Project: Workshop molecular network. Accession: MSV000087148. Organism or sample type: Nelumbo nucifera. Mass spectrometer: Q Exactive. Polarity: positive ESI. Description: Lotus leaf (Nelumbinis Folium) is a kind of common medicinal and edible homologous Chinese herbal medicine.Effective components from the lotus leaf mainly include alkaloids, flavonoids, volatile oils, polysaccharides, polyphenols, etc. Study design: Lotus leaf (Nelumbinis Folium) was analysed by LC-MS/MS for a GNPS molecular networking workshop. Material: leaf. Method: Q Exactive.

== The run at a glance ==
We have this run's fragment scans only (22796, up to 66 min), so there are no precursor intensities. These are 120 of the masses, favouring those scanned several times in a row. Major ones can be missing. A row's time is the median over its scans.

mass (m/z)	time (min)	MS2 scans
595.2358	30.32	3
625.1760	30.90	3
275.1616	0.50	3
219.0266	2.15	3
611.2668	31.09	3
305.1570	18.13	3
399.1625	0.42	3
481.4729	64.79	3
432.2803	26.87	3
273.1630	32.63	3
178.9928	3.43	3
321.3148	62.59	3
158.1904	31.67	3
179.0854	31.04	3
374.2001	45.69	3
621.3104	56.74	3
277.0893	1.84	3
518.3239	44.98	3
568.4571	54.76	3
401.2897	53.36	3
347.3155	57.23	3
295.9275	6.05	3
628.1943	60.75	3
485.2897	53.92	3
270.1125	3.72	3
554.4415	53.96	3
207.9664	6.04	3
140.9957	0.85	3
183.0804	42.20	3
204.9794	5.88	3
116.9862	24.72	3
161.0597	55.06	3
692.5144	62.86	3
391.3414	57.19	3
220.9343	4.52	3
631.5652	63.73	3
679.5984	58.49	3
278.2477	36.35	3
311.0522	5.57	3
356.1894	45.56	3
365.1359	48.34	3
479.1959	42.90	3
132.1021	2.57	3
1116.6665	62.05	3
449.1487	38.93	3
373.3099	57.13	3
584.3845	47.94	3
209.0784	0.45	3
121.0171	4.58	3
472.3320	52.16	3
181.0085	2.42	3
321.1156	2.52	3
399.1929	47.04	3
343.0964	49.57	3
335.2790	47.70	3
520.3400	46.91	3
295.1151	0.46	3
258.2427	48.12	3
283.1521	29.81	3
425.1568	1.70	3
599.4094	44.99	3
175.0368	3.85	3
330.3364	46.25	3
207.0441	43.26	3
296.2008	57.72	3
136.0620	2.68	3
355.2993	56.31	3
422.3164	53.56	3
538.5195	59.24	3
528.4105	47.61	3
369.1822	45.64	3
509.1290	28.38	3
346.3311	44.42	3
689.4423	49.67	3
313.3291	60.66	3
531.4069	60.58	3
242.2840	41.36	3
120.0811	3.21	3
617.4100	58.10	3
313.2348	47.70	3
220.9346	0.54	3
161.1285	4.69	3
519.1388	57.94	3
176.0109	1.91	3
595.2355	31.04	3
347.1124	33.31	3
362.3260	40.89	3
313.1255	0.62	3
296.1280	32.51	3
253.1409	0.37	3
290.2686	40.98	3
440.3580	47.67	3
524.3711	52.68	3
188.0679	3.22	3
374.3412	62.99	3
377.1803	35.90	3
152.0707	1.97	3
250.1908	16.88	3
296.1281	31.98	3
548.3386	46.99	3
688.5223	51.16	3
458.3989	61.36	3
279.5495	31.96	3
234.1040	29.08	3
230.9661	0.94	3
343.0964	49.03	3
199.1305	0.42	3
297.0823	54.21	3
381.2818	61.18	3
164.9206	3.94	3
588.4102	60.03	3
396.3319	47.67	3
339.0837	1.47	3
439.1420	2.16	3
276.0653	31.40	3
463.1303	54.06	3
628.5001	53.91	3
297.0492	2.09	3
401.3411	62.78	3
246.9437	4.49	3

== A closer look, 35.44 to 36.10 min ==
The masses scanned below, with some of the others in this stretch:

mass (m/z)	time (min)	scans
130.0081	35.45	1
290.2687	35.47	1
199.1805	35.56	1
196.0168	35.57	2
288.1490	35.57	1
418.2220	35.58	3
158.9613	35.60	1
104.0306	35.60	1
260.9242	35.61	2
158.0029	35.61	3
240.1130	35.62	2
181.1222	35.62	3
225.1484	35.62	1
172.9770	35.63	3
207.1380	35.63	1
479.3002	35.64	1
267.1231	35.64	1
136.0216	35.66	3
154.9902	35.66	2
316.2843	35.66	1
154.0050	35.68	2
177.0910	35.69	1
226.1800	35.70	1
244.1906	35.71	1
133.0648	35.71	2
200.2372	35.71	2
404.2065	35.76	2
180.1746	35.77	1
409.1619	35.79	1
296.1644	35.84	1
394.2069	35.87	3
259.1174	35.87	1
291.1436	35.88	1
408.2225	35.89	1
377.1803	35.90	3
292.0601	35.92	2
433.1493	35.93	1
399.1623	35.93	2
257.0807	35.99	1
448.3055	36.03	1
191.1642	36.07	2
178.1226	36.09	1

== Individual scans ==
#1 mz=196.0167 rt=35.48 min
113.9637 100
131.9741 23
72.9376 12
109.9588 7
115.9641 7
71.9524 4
Reads as inorganic or metal-containing ion. Confidence 0.80.

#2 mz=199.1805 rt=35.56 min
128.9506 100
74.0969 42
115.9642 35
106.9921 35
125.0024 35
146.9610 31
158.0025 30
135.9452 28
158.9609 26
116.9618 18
Likely formula C11H22N2O ([M+H]+, ion C11H23N2O+). Some main peaks are unassigned, so the spectrum may be mixed.

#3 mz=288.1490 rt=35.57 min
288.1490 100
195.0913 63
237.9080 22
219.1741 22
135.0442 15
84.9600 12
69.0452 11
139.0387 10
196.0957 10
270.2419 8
Likely formula C19H17N3 ([M+H]+, ion C19H18N3+).

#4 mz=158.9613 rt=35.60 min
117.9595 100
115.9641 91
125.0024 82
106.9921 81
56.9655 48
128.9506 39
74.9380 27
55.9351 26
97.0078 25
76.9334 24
Reads as salt cluster ion. Confidence 0.80.

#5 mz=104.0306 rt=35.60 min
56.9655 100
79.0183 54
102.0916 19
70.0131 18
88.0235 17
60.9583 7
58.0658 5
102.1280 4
Formula: undetermined. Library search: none.

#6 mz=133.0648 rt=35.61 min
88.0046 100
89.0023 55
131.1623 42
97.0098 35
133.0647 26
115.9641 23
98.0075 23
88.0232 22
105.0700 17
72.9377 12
Best ion formula, uncertain: C9H9O+. This spectrum alone may not be enough to confirm it. Some main peaks are unassigned, so the spectrum may be mixed.

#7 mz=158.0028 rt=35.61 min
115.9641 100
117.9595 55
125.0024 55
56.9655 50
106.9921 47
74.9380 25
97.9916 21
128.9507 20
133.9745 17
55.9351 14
Reads as inorganic or metal-containing ion. Confidence 0.80.

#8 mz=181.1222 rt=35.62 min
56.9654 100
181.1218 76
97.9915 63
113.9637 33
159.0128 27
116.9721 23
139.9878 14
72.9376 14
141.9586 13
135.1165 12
Best ion formula, uncertain: C11H17O2+. This spectrum alone may not be enough to confirm it. Some main peaks are unassigned, so the spectrum may be mixed.

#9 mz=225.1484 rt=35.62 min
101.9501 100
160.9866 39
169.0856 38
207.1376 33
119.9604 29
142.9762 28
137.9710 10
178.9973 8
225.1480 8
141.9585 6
Best ion formula, uncertain: C13H21O3+. Some main peaks are unassigned, so the spectrum may be mixed.

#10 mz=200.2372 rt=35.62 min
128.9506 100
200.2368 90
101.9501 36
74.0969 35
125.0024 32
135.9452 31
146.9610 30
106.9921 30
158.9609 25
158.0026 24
Best ion formula, uncertain: C13H30N+. Some main peaks are unassigned, so the spectrum may be mixed.

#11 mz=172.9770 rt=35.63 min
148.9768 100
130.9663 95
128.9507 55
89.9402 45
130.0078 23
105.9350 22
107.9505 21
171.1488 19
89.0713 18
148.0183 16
Reads as inorganic or metal-containing ion. Confidence 0.80.

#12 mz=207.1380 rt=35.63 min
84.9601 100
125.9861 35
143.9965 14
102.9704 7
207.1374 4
Best ion formula, uncertain: C13H19O2+. This ion alone may not settle the call. Some main peaks are unassigned, so the spectrum may be mixed.

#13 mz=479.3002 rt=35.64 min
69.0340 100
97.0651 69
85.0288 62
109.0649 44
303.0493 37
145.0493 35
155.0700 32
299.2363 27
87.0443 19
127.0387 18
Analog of testosterone glucoside (CC12CCC(=O)C=C1CCC1C2CCC2(C)C(OC3OC(CO)C(O)C(O)C3O)CCC12); mass difference +28.0313, +C2H4. That gives C27H42O7 ([M+H]+). The formula is firmer than the structure.
Peak assignments: 69.0340: C4H5O+; 85.0288: C4H5O2+; 87.0443: C4H7O2+; 97.0651: C6H9O+; 109.0649: C7H9O+; 127.0387: C6H7O3+; 145.0493: C6H9O4+; 155.0700: C8H11O3+

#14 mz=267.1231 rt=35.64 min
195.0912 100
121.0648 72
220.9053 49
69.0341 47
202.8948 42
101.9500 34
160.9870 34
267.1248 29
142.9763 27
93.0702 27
Likely formula C14H18O5 ([M+H]+, ion C14H19O5+).

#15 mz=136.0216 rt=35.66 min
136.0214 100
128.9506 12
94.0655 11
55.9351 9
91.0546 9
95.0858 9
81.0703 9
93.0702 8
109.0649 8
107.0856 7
Best ion formula, uncertain: C7H6NS+. This spectrum alone may not be enough to confirm it.

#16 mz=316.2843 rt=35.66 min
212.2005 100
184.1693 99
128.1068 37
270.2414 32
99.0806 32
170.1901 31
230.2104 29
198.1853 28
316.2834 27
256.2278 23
Composition C18H38NO3+; not identified further. Confidence 0.98.
Peak assignments: 99.0806: C6H11O+; 128.1068: C7H14NO+; 170.1901: C11H24N+; 184.1693: C11H22NO+; 198.1853: C12H24NO+; 212.2005: C13H26NO+; 256.2278: C15H30NO2+; 316.2834: C18H38NO3+ precursor

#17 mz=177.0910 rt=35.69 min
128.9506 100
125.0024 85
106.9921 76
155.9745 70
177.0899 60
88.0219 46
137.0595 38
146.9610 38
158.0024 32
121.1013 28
Best ion formula, uncertain: C11H13O2+. Some main peaks are unassigned, so the spectrum may be mixed.

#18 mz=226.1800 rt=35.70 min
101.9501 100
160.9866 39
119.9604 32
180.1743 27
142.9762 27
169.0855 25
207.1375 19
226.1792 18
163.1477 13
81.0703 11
Best ion formula, uncertain: C13H24NO2+. Some main peaks are unassigned, so the spectrum may be mixed.

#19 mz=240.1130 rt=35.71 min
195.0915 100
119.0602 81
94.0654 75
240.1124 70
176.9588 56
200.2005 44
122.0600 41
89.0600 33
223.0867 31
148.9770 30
Likely formula C14H13N3O ([M+H]+, ion C14H14N3O+). Confidence 0.77.
Peak assignments: 94.0654: C6H8N+; 119.0602: C7H7N2+; 122.0600: C7H8NO+; 195.0915: C13H11N2+; 223.0867: C14H11N2O+; 240.1124: C14H14N3O+ precursor

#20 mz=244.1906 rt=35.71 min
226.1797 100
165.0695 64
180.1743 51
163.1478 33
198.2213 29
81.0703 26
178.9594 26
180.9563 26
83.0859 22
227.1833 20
Likely formula C13H25NO3 ([M+H]+, ion C13H26NO3+). Confidence 0.85.
Candidates for C13H25NO3 [M+H]+, with the chance of each: 0.43 N-Undecanoylglycine, CCCCCCCCCCC(=O)NCC(=O)O; 0.57 none of these
Peak assignments: 81.0703: C6H9+; 83.0859: C6H11+; 163.1478: C12H19+; 180.1743: C12H22N+; 226.1797: C13H24NO2+

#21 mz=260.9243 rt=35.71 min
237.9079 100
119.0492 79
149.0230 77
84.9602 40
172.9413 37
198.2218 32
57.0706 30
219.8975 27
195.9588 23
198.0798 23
Formula: undetermined. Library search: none.

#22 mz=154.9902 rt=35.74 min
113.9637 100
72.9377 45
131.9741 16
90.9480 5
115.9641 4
Reads as inorganic or metal-containing ion. Confidence 0.80.

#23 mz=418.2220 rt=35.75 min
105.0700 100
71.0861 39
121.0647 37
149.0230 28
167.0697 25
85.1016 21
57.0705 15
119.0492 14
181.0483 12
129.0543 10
Best ion formula, uncertain: C23H32NO6+. Confidence 0.67.
Peak assignments: 57.0705: C4H9+; 71.0861: C5H11+; 85.1016: C6H13+; 105.0700: C8H9+; 119.0492: C8H7O+; 121.0647: C8H9O+; 129.0543: C6H9O3+; 149.0230: C8H5O3+; 167.0697: C9H11O3+

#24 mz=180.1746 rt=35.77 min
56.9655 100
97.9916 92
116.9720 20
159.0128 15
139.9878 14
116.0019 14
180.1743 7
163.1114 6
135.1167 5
Best ion formula, uncertain: C12H22N+. This spectrum alone may not be enough to confirm it. Some main peaks are unassigned, so the spectrum may be mixed.

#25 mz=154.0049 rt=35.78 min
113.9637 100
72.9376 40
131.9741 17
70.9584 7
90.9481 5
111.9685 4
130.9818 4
Reads as inorganic or metal-containing ion. Confidence 0.80.

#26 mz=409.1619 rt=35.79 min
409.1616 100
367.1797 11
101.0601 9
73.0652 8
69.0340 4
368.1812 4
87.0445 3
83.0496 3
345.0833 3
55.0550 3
Likely formula C22H26O6 ([M+Na]+, ion C22H26NaO6+). This ion alone may not settle the call. Confidence 0.90.
Peak assignments: 55.0550: C4H7+; 69.0340: C4H5O+; 73.0652: C4H9O+; 83.0496: C5H7O+; 87.0445: C4H7O2+; 101.0601: C5H9O2+; 409.1616: C22H26NaO6+ precursor

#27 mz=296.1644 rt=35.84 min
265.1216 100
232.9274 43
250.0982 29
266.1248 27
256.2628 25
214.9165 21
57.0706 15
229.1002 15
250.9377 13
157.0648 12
Composition C19H22NO2+; not identified further.

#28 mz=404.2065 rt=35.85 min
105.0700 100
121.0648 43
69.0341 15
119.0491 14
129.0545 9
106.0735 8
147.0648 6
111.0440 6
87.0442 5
Composition C22H30NO6+; not identified further. Confidence 1.00.
Peak assignments: 69.0341: C4H5O+; 87.0442: C4H7O2+; 105.0700: C8H9+; 111.0440: C6H7O2+; 119.0491: C8H7O+; 121.0648: C8H9O+; 129.0545: C6H9O3+; 147.0648: C6H11O4+

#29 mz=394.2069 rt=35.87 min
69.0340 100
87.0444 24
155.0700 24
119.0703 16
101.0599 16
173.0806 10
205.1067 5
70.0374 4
Likely formula C17H28O9 ([M+NH4]+, ion C17H32NO9+). This ion alone may not settle the call. Confidence 0.92.
Peak assignments: 69.0340: C4H5O+; 87.0444: C4H7O2+; 101.0599: C5H9O2+; 119.0703: C5H11O3+; 155.0700: C8H11O3+; 173.0806: C8H13O4+; 205.1067: C9H17O5+

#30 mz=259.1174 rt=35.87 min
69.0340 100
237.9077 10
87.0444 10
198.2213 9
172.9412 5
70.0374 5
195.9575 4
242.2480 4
Low-mass fragments fit 87.0444 C4H7O2+, 69.0340 C4H5O+. Ranked ion formulas (unconfirmed): C12H19O6+, score 0.28. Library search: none.

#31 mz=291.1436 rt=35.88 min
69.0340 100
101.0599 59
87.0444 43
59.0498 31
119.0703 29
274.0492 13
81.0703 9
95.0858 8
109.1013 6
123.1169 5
Likely formula C13H22O7 ([M+H]+, ion C13H23O7+). Confidence 0.96.
Candidates for C13H22O7 [M+H]+, with the chance of each: 0.32 COC(=O)CC(C)OC(=O)CC(C)OC(=O)CC(C)O; 0.04 3-[3-(4-hydroxybutanoyloxy)pentanoyloxy]butanoic acid, CCC(CC(=O)OC(C)CC(=O)O)OC(=O)CCCO; 0.64 none of these
Peak assignments: 59.0498: C3H7O+; 69.0340: C4H5O+; 81.0703: C6H9+; 87.0444: C4H7O2+; 95.0858: C7H11+; 101.0599: C5H9O2+; 109.1013: C8H13+; 119.0703: C5H11O3+; 123.1169: C9H15+

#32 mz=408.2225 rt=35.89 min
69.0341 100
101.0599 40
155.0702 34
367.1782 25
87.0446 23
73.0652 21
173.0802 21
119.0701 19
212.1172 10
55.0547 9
Best ion formula, uncertain: C18H34NO9+. Confidence 0.75.
Peak assignments: 55.0547: C4H7+; 69.0341: C4H5O+; 73.0652: C4H9O+; 87.0446: C4H7O2+; 101.0599: C5H9O2+; 119.0701: C5H11O3+; 155.0702: C8H11O3+; 173.0802: C8H13O4+

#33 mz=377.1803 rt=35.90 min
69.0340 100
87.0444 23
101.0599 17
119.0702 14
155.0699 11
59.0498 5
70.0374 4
Elutes with scan 29, and the two masses fit one molecule, C17H28O9, as [M+NH4]+ there and [M+H]+ here. The ion is then C17H29O9+.
Candidates for C17H28O9 [M+H]+, with the chance of each: 0.15 COC(=O)CC(C)OC(=O)CC(C)OC(=O)CC(C)OC(=O)CC(C)O (in silico); 0.03 COC(C)CC(=O)OC(C)CC(=O)OC(C)CC(=O)OC(C)CC(=O)O (in silico); 0.82 none of these
Peak assignments: 59.0498: C3H7O+; 69.0340: C4H5O+; 87.0444: C4H7O2+; 101.0599: C5H9O2+; 119.0702: C5H11O3+; 155.0699: C8H11O3+

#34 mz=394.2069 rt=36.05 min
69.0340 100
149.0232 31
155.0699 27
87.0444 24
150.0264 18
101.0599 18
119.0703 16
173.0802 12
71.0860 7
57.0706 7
Likely formula C17H28O9 ([M+NH4]+, ion C17H32NO9+). Confidence 0.92. Class: Carboxylic acids and derivatives. This ion alone may not settle the call.
Peak assignments: 57.0706: C4H9+; 69.0340: C4H5O+; 71.0860: C5H11+; 87.0444: C4H7O2+; 101.0599: C5H9O2+; 119.0703: C5H11O3+; 149.0232: C8H5O3+; 155.0699: C8H11O3+; 173.0802: C8H13O4+

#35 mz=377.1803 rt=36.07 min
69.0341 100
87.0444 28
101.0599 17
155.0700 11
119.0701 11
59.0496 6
This mass peaks at the same time as that of scan 29, and together they fit one molecule, C17H28O9, as [M+NH4]+ there and [M+H]+ here. So this ion is probably C17H29O9+.
Candidates for C17H28O9 [M+H]+, with the chance of each: 0.15 COC(=O)CC(C)OC(=O)CC(C)OC(=O)CC(C)OC(=O)CC(C)O (in silico); 0.03 COC(C)CC(=O)OC(C)CC(=O)OC(C)CC(=O)OC(C)CC(=O)O (in silico); 0.82 none of these
Peak assignments: 59.0496: C3H7O+; 69.0341: C4H5O+; 87.0444: C4H7O2+; 101.0599: C5H9O2+; 119.0701: C5H11O3+; 155.0700: C8H11O3+

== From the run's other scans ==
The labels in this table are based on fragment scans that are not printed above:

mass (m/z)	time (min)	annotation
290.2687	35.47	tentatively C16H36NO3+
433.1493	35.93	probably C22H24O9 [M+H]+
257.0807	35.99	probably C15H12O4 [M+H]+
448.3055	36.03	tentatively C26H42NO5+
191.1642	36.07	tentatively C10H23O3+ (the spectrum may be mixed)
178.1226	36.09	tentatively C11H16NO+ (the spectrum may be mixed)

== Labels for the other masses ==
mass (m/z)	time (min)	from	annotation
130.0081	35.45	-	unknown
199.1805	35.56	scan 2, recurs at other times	probably C11H22N2O [M+H]+ (the spectrum may be mixed) (perhaps background, or a peak's tail)
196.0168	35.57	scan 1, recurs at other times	probably an inorganic or metal-containing ion (perhaps background, or a peak's tail)
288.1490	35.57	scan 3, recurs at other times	probably C19H17N3 [M+H]+ (perhaps background, or a peak's tail)
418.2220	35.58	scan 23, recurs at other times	tentatively C23H32NO6+ (perhaps background, or a peak's tail)
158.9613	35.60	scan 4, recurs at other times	probably a salt cluster ion (perhaps background, or a peak's tail)
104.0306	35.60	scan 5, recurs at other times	unknown (perhaps background, or a peak's tail)
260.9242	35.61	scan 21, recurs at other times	unknown (perhaps background, or a peak's tail)
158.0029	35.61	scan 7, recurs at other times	probably an inorganic or metal-containing ion (perhaps background, or a peak's tail)
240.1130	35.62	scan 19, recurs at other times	probably C14H13N3O [M+H]+ (perhaps background, or a peak's tail)
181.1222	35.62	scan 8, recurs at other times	tentatively C11H17O2+ (the spectrum may be mixed) (perhaps background, or a peak's tail)
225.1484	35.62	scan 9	tentatively C13H21O3+ (the spectrum may be mixed)
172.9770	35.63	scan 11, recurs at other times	probably an inorganic or metal-containing ion (perhaps background, or a peak's tail)
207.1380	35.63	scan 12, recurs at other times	tentatively C13H19O2+ (the spectrum may be mixed) (perhaps background, or a peak's tail)
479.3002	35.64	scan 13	probably C27H42O7 [M+H]+
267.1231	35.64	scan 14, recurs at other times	probably C14H18O5 [M+H]+ (perhaps background, or a peak's tail)
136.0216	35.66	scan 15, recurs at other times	tentatively C7H6NS+ (perhaps background, or a peak's tail)
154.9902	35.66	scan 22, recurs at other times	probably an inorganic or metal-containing ion (perhaps background, or a peak's tail)
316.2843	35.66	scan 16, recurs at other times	C18H38NO3+ (perhaps background, or a peak's tail)
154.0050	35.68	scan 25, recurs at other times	probably an inorganic or metal-containing ion (perhaps background, or a peak's tail)
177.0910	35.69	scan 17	tentatively C11H13O2+ (the spectrum may be mixed)
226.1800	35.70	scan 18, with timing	probably [M+H-H2O]+ of the molecule that gives 244.1906 (C13H25NO3)
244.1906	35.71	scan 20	probably C13H25NO3 [M+H]+
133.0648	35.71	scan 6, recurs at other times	tentatively C9H9O+ (the spectrum may be mixed) (perhaps background, or a peak's tail)
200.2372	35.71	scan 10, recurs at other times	tentatively C13H30N+ (the spectrum may be mixed) (perhaps background, or a peak's tail)
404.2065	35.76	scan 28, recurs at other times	C22H30NO6+ (perhaps background, or a peak's tail)
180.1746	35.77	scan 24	tentatively C12H22N+ (the spectrum may be mixed)
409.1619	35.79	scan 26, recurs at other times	probably C22H26O6 [M+Na]+ (perhaps background, or a peak's tail)
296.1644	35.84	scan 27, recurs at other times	probably C19H22NO2+ (perhaps background, or a peak's tail)
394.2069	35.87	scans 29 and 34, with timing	probably [M+NH4]+ of the molecule that gives 377.1803 (C17H28O9)
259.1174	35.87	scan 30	unknown
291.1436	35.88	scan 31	probably C13H22O7 [M+H]+
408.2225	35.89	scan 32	tentatively C18H34NO9+
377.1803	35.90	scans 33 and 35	probably C17H28O9 [M+H]+
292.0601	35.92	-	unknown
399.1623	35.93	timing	probably [M+Na]+ of the molecule that gives 377.1803 (C17H28O9)

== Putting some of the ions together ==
- At 35.71 min, 2 masses probably come from one molecule, C13H25NO3: 244.1906 [M+H]+ and 226.1800 [M+H-H2O]+.
- At 35.90 min, 3 masses probably come from one molecule, C17H28O9: 377.1803 [M+H]+, 399.1623 [M+Na]+ and 394.2069 [M+NH4]+.